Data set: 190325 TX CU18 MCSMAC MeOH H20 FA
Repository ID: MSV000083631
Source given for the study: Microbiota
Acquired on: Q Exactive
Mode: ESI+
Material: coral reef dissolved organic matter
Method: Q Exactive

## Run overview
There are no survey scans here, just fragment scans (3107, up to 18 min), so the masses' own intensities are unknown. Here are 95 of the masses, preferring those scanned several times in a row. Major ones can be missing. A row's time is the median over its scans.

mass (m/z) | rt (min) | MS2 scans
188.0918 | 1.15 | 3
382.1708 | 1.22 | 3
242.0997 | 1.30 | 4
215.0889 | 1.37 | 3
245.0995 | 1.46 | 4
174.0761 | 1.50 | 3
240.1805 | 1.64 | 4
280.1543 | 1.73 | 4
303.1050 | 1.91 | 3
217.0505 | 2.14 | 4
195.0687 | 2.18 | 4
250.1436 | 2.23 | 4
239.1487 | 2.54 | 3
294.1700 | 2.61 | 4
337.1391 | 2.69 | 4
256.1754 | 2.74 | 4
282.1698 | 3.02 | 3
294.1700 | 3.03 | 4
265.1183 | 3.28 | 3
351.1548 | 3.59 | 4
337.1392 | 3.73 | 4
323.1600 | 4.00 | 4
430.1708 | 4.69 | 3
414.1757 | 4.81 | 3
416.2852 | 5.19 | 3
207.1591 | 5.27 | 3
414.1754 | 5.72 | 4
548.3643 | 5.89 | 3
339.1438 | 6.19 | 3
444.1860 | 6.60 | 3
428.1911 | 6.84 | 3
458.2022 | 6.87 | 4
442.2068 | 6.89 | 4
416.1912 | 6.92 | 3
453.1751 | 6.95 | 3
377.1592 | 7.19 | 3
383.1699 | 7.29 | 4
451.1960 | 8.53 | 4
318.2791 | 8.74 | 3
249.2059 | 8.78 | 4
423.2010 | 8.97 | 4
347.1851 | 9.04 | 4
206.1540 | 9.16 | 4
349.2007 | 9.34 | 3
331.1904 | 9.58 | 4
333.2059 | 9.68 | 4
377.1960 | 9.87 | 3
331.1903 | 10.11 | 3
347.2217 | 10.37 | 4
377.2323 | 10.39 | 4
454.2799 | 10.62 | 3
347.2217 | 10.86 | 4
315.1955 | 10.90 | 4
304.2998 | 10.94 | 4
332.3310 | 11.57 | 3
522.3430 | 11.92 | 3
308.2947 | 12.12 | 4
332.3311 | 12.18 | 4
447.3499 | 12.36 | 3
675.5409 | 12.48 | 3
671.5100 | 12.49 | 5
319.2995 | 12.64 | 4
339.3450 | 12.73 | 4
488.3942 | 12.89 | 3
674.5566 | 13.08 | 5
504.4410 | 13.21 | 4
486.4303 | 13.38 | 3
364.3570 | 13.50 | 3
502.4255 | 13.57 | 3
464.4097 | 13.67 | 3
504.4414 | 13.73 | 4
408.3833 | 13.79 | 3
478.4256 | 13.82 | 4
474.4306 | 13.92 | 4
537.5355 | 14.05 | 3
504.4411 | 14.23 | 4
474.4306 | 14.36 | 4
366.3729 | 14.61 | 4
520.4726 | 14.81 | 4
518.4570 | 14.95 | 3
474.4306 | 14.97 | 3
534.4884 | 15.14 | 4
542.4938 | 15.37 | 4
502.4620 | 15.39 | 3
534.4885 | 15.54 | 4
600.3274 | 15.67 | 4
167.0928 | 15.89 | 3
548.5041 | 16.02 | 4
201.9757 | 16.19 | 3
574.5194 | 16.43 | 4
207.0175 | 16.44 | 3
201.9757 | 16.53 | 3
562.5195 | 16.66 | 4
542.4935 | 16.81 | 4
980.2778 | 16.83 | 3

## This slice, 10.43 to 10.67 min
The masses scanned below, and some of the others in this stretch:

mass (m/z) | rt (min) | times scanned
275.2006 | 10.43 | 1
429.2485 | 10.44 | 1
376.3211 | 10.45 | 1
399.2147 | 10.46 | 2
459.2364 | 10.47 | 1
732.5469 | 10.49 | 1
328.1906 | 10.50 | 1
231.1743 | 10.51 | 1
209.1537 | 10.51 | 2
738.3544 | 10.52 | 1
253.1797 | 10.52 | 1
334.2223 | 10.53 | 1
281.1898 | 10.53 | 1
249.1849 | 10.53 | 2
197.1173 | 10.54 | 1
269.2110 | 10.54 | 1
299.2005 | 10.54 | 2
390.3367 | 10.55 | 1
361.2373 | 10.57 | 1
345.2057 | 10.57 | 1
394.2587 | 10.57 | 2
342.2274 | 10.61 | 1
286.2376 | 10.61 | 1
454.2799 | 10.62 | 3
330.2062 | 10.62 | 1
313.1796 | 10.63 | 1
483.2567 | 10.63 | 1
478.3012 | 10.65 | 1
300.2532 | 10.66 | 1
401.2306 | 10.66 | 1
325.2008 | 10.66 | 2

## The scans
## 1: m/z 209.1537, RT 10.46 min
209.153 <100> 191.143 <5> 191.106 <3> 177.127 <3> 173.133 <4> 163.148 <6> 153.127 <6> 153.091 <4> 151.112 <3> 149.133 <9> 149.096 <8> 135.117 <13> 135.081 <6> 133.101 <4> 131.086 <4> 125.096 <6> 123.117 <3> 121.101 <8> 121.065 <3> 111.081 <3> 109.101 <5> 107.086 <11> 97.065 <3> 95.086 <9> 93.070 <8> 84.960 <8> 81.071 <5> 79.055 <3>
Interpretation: The ion is C13H21O2+.
Peaks:
79.055 C6H7+
81.071 C6H9+
93.070 C7H9+
95.086 C7H11+
97.065 C6H9O+
107.086 C8H11+
109.101 C8H13+
111.081 C7H11O+ loss of C6H10O
121.065 C8H9O+ loss of C5H12O
121.101 C9H13+ loss of C4H8O2
123.117 C9H15+ loss of C4H6O2
125.096 C8H13O+ loss of C5H8O
131.086 C10H11+
133.101 C10H13+ loss of C3H8O2
135.081 C9H11O+ loss of C4H10O
135.117 C10H15+ loss of C3H6O2
149.096 C10H13O+ loss of C3H8O
149.133 C11H17+ loss of C2H4O2
151.112 C10H15O+ loss of C3H6O
153.091 C9H13O2+ loss of C4H8
153.127 C10H17O+ loss of C3H4O
163.148 C12H19+ loss of CH2O2
173.133 C13H17+ loss of 2 H2O
177.127 C12H17O+ loss of CH4O
191.143 C13H19O+ loss of H2O
209.153 precursor

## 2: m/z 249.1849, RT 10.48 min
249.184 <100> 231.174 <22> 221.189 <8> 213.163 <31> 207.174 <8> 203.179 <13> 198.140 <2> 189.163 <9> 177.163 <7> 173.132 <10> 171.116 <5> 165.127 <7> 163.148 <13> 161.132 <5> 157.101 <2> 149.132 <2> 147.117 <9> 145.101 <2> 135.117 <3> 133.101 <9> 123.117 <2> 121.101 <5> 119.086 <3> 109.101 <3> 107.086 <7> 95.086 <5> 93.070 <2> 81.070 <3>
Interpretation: C16H25O2+; most likely C16H24O2 as [M+H]+. No structure assigned.
Peaks:
81.070 C6H9+
93.070 C7H9+
95.086 C7H11+
107.086 C8H11+
109.101 C8H13+
119.086 C9H11+
121.101 C9H13+
123.117 C9H15+
133.101 C10H13+
135.117 C10H15+
145.101 C11H13+
147.117 C11H15+
149.132 C11H17+
161.132 C12H17+ loss of C4H8O2
163.148 C12H19+ loss of C4H6O2
165.127 C11H17O+ loss of C5H8O
171.116 C13H15+
173.132 C13H17+ loss of C3H8O2
177.163 C13H21+ loss of C3H4O2
189.163 C14H21+ loss of C2H4O2
203.179 C15H23+ loss of CH2O2
207.174 C14H23O+ loss of C2H2O
249.184 precursor

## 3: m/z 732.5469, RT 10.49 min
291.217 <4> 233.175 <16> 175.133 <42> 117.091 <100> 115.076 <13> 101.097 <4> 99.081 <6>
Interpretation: Likely PPG (12), CC(O)COC(C)COC(C)COC(C)COC(C)COC(C)COC(C)COC(C)COC(C)COC(C)COC(C)COC(C)CO (C36H74O13, [M+NH4]+). Class: Organooxygen compounds.
Possible structures for C36H74O13 [M+NH4]+ (probability):
PPG (12), CC(O)COC(C)COC(C)COC(C)COC(C)COC(C)COC(C)COC(C)COC(C)COC(C)COC(C)COC(C)CO, p=89%
other, p=11%
Peaks:
99.081 C6H11O+
101.097 C6H13O+
115.076 C6H11O2+
117.091 C6H13O2+
175.133 C9H19O3+
233.175 C12H25O4+
291.217 C15H31O5+

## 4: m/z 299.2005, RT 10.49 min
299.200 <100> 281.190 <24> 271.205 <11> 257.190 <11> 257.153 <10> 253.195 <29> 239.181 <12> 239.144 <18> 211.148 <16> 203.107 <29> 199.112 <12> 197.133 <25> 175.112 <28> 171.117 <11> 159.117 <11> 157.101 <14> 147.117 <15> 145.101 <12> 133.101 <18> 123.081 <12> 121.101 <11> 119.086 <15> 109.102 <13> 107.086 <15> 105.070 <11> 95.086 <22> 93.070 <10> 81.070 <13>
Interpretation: The ion is C20H27O2+.
Peaks:
81.070 C6H9+
93.070 C7H9+
95.086 C7H11+
105.070 C8H9+
107.086 C8H11+
109.102 C8H13+
119.086 C9H11+
121.101 C9H13+
123.081 C8H11O+
133.101 C10H13+
145.101 C11H13+
147.117 C11H15+
157.101 C12H13+
159.117 C12H15+
171.117 C13H15+
175.112 C12H15O+
197.133 C15H17+
199.112 C14H15O+
203.107 C13H15O2+ loss of C7H12
211.148 C16H19+ loss of C4H8O2
239.144 C17H19O+ loss of C3H8O
253.195 C19H25+ loss of CH2O2
257.153 C17H21O2+ loss of C3H6
257.190 C18H25O+ loss of C2H2O
271.205 C19H27O+ loss of CO
299.200 precursor

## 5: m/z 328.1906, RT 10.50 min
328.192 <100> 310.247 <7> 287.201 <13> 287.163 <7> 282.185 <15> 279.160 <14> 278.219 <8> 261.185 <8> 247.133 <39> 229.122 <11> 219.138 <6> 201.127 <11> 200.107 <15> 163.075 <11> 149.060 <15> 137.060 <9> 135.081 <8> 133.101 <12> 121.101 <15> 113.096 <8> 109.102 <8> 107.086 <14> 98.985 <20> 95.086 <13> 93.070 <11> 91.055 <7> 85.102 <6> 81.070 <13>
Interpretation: Tentative composition C20H26NO3+.
Peaks:
81.070 C6H9+
85.102 C6H13+
91.055 C7H7+
93.070 C7H9+
95.086 C7H11+
107.086 C8H11+
109.102 C8H13+
113.096 C7H13O+
121.101 C9H13+
133.101 C10H13+
135.081 C9H11O+
137.060 C8H9O2+
149.060 C9H9O2+
163.075 C10H11O2+
200.107 C13H14NO+
201.127 C14H17O+
219.138 C14H19O2+
229.122 C15H17O2+ loss of C5H9NO
247.133 C15H19O3+ loss of C5H7N
261.185 C17H25O2+ loss of C3HNO
282.185 C19H24NO+ loss of CH2O2
328.192 precursor

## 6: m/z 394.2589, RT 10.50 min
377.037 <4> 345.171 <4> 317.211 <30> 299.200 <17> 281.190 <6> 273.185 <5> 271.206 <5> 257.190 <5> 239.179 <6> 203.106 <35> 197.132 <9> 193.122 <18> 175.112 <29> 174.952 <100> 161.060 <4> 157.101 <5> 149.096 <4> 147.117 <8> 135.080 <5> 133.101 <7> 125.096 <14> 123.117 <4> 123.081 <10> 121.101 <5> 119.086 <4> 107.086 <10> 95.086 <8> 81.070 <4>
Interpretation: C22H36NO5+; most likely C22H32O5 as [M+NH4]+. No structure assigned.

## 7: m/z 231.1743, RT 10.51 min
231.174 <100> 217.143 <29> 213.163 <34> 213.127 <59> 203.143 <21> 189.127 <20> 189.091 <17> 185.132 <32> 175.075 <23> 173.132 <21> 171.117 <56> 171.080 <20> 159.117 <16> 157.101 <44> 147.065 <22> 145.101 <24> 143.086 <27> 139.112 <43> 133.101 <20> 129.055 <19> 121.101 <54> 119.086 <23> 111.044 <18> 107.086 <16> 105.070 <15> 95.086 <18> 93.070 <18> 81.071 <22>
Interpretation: Comes out with scan 2, and the two masses fit one molecule, C16H24O2, as [M+H]+ there and [M+H-H2O]+ here. That would make the ion C16H23O+.
Peaks:
81.071 C6H9+
93.070 C7H9+
95.086 C7H11+
105.070 C8H9+
107.086 C8H11+
119.086 C9H11+
121.101 C9H13+
133.101 C10H13+ loss of C6H10O
139.112 C9H15O+ loss of C7H8
143.086 C11H11+ loss of C5H12O
145.101 C11H13+ loss of C5H10O
157.101 C12H13+ loss of C4H10O
159.117 C12H15+ loss of C4H8O
171.117 C13H15+ loss of C3H8O
173.132 C13H17+ loss of C3H6O
185.132 C14H17+ loss of C2H6O
189.127 C13H17O+ loss of C3H6
203.143 C14H19O+ loss of C2H4
231.174 precursor

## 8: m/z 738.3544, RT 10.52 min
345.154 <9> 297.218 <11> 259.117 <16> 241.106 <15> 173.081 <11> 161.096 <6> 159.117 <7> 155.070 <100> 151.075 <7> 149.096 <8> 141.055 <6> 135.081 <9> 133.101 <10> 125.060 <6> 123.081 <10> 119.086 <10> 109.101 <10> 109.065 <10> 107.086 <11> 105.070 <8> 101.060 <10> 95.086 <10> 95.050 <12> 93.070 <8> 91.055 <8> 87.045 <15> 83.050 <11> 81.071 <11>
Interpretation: C33H56NO17+; most likely C33H52O17 as [M+NH4]+. No structure assigned. Class: Carboxylic acids and derivatives.
Peaks:
81.071 C6H9+
83.050 C5H7O+
87.045 C4H7O2+
91.055 C7H7+
93.070 C7H9+
95.050 C6H7O+
95.086 C7H11+
101.060 C5H9O2+
105.070 C8H9+
107.086 C8H11+
109.065 C7H9O+
109.101 C8H13+
119.086 C9H11+
123.081 C8H11O+
125.060 C7H9O2+
133.101 C10H13+
135.081 C9H11O+
141.055 C7H9O3+
149.096 C10H13O+
151.075 C9H11O2+
155.070 C8H11O3+
159.117 C12H15+
161.096 C11H13O+
173.081 C8H13O4+

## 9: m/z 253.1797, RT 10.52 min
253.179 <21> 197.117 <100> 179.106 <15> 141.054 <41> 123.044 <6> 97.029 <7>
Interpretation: C15H25O3+; most likely C15H24O3 as [M+H]+. No structure assigned.
Possible structures for C15H24O3 [M+H]+ (probability):
5,7-ditert-butyl-8-oxabicyclo[3.2.1]octane-3,6-dione, CC(C)(C)C1C(=O)C2(C(C)(C)C)CC(=O)CC1O2, p=9%
CC(C)(C)CC(=O)C=CC=CC(=O)OC(C)(C)C (in silico), p=4%
other, p=87%
Peaks:
97.029 C5H5O2+
123.044 C7H7O2+
141.054 C7H9O3+
179.106 C11H15O2+ loss of C4H10O
197.117 C11H17O3+ loss of C4H8
253.179 precursor

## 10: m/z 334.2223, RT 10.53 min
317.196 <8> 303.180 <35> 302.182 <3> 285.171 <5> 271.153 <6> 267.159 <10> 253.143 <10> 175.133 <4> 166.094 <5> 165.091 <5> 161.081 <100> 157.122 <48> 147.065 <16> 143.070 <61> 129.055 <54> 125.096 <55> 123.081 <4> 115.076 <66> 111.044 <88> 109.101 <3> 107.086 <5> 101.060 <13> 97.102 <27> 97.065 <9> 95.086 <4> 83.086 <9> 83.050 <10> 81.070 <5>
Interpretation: C16H32NO6+; most likely C16H28O6 as [M+NH4]+. No structure assigned. Class: Fatty Acyls.
Peaks:
81.070 C6H9+
83.050 C5H7O+
83.086 C6H11+
97.065 C6H9O+
97.102 C7H13+
101.060 C5H9O2+
107.086 C8H11+
111.044 C6H7O2+
115.076 C6H11O2+
123.081 C8H11O+
125.096 C8H13O+
129.055 C6H9O3+
143.070 C7H11O3+
147.065 C6H11O4+
157.122 C9H17O2+
161.081 C7H13O4+
165.091 C10H13O2+
267.159 C15H23O4+
285.171 C15H25O5+
317.196 C16H29O6+ loss of NH3

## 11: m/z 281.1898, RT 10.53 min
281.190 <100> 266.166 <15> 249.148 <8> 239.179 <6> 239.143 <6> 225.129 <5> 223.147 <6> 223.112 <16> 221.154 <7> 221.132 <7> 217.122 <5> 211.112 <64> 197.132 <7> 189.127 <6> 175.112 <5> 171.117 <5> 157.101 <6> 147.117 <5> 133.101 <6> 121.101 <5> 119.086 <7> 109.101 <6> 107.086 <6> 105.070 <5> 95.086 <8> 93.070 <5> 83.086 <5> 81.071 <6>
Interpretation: The ion is C20H25O+.
Peaks:
81.071 C6H9+
83.086 C6H11+
93.070 C7H9+
95.086 C7H11+
105.070 C8H9+
107.086 C8H11+
109.101 C8H13+
119.086 C9H11+
121.101 C9H13+
133.101 C10H13+
147.117 C11H15+
157.101 C12H13+
171.117 C13H15+
175.112 C12H15O+
189.127 C13H17O+ loss of C7H8
197.132 C15H17+ loss of C5H8O
211.112 C15H15O+ loss of C5H10
221.132 C17H17+ loss of C3H8O
223.112 C16H15O+ loss of C4H10
225.129 C16H17O+ loss of C4H8
239.143 C17H19O+ loss of C3H6
239.179 C18H23+ loss of C2H2O
266.166 C19H22O+•
281.190 precursor

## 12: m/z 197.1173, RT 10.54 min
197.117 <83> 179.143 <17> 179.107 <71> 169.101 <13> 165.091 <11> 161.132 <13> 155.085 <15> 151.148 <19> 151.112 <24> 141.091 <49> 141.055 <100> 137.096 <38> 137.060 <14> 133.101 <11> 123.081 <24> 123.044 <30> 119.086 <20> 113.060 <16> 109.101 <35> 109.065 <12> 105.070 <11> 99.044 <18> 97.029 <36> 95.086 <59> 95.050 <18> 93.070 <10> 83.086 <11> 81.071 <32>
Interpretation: The ion is C11H17O3+.
Peaks:
81.071 C6H9+
83.086 C6H11+
93.070 C7H9+
95.050 C6H7O+
95.086 C7H11+
97.029 C5H5O2+
99.044 C5H7O2+ loss of C6H10O
105.070 C8H9+ loss of C3H8O3
109.065 C7H9O+ loss of C4H8O2
109.101 C8H13+ loss of C3H4O3
113.060 C6H9O2+ loss of C5H8O
119.086 C9H11+ loss of C2H6O3
123.044 C7H7O2+ loss of C4H10O
123.081 C8H11O+ loss of C3H6O2
133.101 C10H13+ loss of CH2O2 + H2O
137.060 C8H9O2+ loss of C3H8O
137.096 C9H13O+ loss of C2H4O2
141.055 C7H9O3+ loss of C4H8
141.091 C8H13O2+ loss of C3H4O
151.112 C10H15O+ loss of CH2O2
165.091 C10H13O2+ loss of CH4O
179.107 C11H15O2+ loss of H2O
197.117 precursor

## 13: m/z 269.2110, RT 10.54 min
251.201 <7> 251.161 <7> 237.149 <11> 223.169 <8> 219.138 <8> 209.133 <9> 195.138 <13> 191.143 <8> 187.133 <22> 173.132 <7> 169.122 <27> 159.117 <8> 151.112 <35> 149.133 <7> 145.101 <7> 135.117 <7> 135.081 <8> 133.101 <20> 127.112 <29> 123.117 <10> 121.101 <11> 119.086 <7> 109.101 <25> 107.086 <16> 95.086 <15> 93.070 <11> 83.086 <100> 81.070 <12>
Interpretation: The ion is C16H29O3+.
Peaks:
81.070 C6H9+
83.086 C6H11+
93.070 C7H9+
95.086 C7H11+
107.086 C8H11+
109.101 C8H13+
119.086 C9H11+
121.101 C9H13+
123.117 C9H15+
127.112 C8H15O+
133.101 C10H13+
135.081 C9H11O+
135.117 C10H15+
145.101 C11H13+
149.133 C11H17+
151.112 C10H15O+
169.122 C10H17O2+
173.132 C13H17+
187.133 C10H19O3+ loss of C6H10
191.143 C13H19O+
195.138 C12H19O2+ loss of C4H10O
223.169 C14H23O2+ loss of C2H6O
251.201 C16H27O2+ loss of H2O

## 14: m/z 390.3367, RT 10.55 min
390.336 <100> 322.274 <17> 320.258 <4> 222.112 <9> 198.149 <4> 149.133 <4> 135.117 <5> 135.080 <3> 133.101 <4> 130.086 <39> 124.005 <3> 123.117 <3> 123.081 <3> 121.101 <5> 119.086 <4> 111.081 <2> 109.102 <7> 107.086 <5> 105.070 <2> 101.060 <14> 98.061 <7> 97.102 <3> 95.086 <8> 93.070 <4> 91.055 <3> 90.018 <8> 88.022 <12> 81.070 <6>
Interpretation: C25H44NO2+; most likely C25H43NO2 as [M+H]+. No structure assigned.
Peaks:
81.070 C6H9+
91.055 C7H7+
93.070 C7H9+
95.086 C7H11+
97.102 C7H13+
98.061 C5H8NO+
101.060 C5H9O2+
105.070 C8H9+
107.086 C8H11+
109.102 C8H13+
111.081 C7H11O+
119.086 C9H11+
121.101 C9H13+
123.081 C8H11O+
123.117 C9H15+
130.086 C6H12NO2+
133.101 C10H13+
135.080 C9H11O+
135.117 C10H15+
149.133 C11H17+
198.149 C11H20NO2+
390.336 precursor

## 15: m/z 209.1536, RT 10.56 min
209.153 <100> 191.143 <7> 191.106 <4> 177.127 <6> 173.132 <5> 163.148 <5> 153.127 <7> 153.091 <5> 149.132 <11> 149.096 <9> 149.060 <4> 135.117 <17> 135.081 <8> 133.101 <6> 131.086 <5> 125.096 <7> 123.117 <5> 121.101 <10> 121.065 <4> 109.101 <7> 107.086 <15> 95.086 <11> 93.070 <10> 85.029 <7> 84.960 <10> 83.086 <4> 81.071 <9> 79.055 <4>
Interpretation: The ion is C13H21O2+.
Peaks:
79.055 C6H7+
81.071 C6H9+
83.086 C6H11+
85.029 C4H5O2+
93.070 C7H9+
95.086 C7H11+
107.086 C8H11+
109.101 C8H13+
121.065 C8H9O+ loss of C5H12O
121.101 C9H13+ loss of C4H8O2
123.117 C9H15+ loss of C4H6O2
125.096 C8H13O+ loss of C5H8O
131.086 C10H11+
133.101 C10H13+ loss of C3H8O2
135.081 C9H11O+ loss of C4H10O
135.117 C10H15+ loss of C3H6O2
149.096 C10H13O+ loss of C3H8O
149.132 C11H17+ loss of C2H4O2
153.091 C9H13O2+ loss of C4H8
153.127 C10H17O+ loss of C3H4O
163.148 C12H19+ loss of CH2O2
173.132 C13H17+ loss of 2 H2O
177.127 C12H17O+ loss of CH4O
191.143 C13H19O+ loss of H2O
209.153 precursor

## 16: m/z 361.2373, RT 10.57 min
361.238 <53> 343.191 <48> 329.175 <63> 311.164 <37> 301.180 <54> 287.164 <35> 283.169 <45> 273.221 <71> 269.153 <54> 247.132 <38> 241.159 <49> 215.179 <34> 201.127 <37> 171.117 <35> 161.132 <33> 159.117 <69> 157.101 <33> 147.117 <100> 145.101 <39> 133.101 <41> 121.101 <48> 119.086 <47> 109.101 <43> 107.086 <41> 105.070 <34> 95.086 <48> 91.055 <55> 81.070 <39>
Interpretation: C22H33O4+; most likely C22H32O4 as [M+H]+. No structure assigned.
Peaks:
81.070 C6H9+
91.055 C7H7+
95.086 C7H11+
105.070 C8H9+
107.086 C8H11+
109.101 C8H13+
119.086 C9H11+
121.101 C9H13+
133.101 C10H13+
145.101 C11H13+
147.117 C11H15+
157.101 C12H13+
159.117 C12H15+
161.132 C12H17+
171.117 C13H15+
201.127 C14H17O+
215.179 C16H23+
241.159 C17H21O+
273.221 C19H29O+ loss of C3H4O3
283.169 C19H23O2+
287.164 C18H23O3+ loss of C4H10O
301.180 C19H25O3+ loss of C3H8O
361.238 precursor

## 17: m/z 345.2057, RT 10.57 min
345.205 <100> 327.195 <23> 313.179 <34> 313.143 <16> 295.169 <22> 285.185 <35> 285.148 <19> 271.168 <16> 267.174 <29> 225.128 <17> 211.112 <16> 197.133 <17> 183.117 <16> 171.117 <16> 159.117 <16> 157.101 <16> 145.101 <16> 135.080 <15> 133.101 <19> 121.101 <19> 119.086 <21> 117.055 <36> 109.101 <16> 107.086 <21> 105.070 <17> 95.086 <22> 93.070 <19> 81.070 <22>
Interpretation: The ion is C21H29O4+.
Peaks:
81.070 C6H9+
93.070 C7H9+
95.086 C7H11+
105.070 C8H9+
107.086 C8H11+
109.101 C8H13+
117.055 C5H9O3+
119.086 C9H11+
121.101 C9H13+
133.101 C10H13+
135.080 C9H11O+
145.101 C11H13+
157.101 C12H13+
159.117 C12H15+
171.117 C13H15+
183.117 C14H15+
197.133 C15H17+
211.112 C15H15O+
225.128 C16H17O+
285.148 C18H21O3+ loss of C3H8O
345.205 precursor

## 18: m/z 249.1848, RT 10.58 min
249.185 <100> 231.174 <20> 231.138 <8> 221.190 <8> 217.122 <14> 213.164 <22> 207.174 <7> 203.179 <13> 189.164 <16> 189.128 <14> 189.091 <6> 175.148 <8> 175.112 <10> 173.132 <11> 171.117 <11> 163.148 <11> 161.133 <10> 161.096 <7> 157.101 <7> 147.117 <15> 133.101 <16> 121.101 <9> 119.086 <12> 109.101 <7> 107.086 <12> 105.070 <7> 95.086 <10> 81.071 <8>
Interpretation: The ion is C16H25O2+.
Peaks:
81.071 C6H9+
95.086 C7H11+
105.070 C8H9+
107.086 C8H11+
109.101 C8H13+
119.086 C9H11+
121.101 C9H13+
133.101 C10H13+
147.117 C11H15+
161.096 C11H13O+ loss of C5H12O
161.133 C12H17+ loss of C4H8O2
163.148 C12H19+ loss of C4H6O2
171.117 C13H15+
173.132 C13H17+ loss of C3H8O2
175.112 C12H15O+ loss of C4H10O
175.148 C13H19+ loss of C3H6O2
189.128 C13H17O+ loss of C3H8O
189.164 C14H21+ loss of C2H4O2
203.179 C15H23+ loss of CH2O2
207.174 C14H23O+ loss of C2H2O
213.164 C16H21+ loss of 2 H2O
221.190 C15H25O+ loss of CO
231.174 C16H23O+ loss of H2O
249.185 precursor

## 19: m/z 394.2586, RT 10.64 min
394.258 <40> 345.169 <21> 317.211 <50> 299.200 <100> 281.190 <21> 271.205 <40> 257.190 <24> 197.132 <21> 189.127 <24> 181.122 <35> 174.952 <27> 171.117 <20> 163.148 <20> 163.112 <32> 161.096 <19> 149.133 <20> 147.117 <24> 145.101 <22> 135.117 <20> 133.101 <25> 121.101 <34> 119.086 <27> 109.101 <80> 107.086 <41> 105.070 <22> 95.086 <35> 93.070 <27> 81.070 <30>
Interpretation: C22H36NO5+; most likely C22H32O5 as [M+NH4]+. No structure assigned.
Peaks:
81.070 C6H9+
93.070 C7H9+
95.086 C7H11+
105.070 C8H9+
107.086 C8H11+
109.101 C8H13+
119.086 C9H11+
121.101 C9H13+
133.101 C10H13+
135.117 C10H15+
145.101 C11H13+
147.117 C11H15+
149.133 C11H17+
161.096 C11H13O+
163.112 C11H15O+
163.148 C12H19+
171.117 C13H15+
181.122 C11H17O2+
189.127 C13H17O+
197.132 C15H17+
257.190 C18H25O+
317.211 C20H29O3+ loss of C2H7NO2
394.258 precursor

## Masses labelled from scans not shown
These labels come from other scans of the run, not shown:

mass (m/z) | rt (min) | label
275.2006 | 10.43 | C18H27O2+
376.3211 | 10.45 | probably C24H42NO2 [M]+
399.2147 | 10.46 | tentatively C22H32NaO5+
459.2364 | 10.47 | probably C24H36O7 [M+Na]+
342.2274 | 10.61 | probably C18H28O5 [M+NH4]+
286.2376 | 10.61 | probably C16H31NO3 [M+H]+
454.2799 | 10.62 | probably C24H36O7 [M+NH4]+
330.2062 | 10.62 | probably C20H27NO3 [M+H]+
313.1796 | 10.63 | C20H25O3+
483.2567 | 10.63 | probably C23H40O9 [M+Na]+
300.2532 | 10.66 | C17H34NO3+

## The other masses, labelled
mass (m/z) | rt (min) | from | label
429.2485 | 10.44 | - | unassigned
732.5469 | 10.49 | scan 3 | likely PPG (12), C36H74O13 [M+NH4]+, usually a lab contaminant
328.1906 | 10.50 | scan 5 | tentatively C20H26NO3+
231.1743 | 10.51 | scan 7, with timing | probably [M+H-H2O]+ of the molecule that gives 249.1849 (C16H24O2)
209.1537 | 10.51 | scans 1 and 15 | C13H21O2+
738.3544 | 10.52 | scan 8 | probably C33H52O17 [M+NH4]+
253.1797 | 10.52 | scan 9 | probably C15H24O3 [M+H]+
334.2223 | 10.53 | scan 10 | probably C16H28O6 [M+NH4]+
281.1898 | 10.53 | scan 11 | C20H25O+
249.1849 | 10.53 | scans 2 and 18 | probably C16H24O2 [M+H]+
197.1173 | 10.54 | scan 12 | C11H17O3+
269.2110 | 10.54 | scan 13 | C16H29O3+
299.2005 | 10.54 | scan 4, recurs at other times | C20H27O2+ (perhaps background, or a peak's tail)
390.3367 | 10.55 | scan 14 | probably C25H43NO2 [M+H]+
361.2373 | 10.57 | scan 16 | probably C22H32O4 [M+H]+
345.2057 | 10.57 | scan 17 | C21H29O4+
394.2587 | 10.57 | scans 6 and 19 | probably C22H32O5 [M+NH4]+
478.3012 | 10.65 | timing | probably [M+NH4]+ of the molecule that gives 483.2567 (C23H40O9)
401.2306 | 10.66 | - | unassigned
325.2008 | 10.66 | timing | probably [M+H]+ of the molecule that gives 342.2274 (C18H28O5)

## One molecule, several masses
- At 10.53 min, 2 masses probably come from one molecule, C16H24O2: 249.1849 [M+H]+ and 231.1743 [M+H-H2O]+.
- At 10.61 min, 2 masses probably come from one molecule, C18H28O5: 342.2274 [M+NH4]+ and 325.2008 [M+H]+.
- At 10.63 min, 2 masses probably come from one molecule, C23H40O9: 483.2567 [M+Na]+ and 478.3012 [M+NH4]+.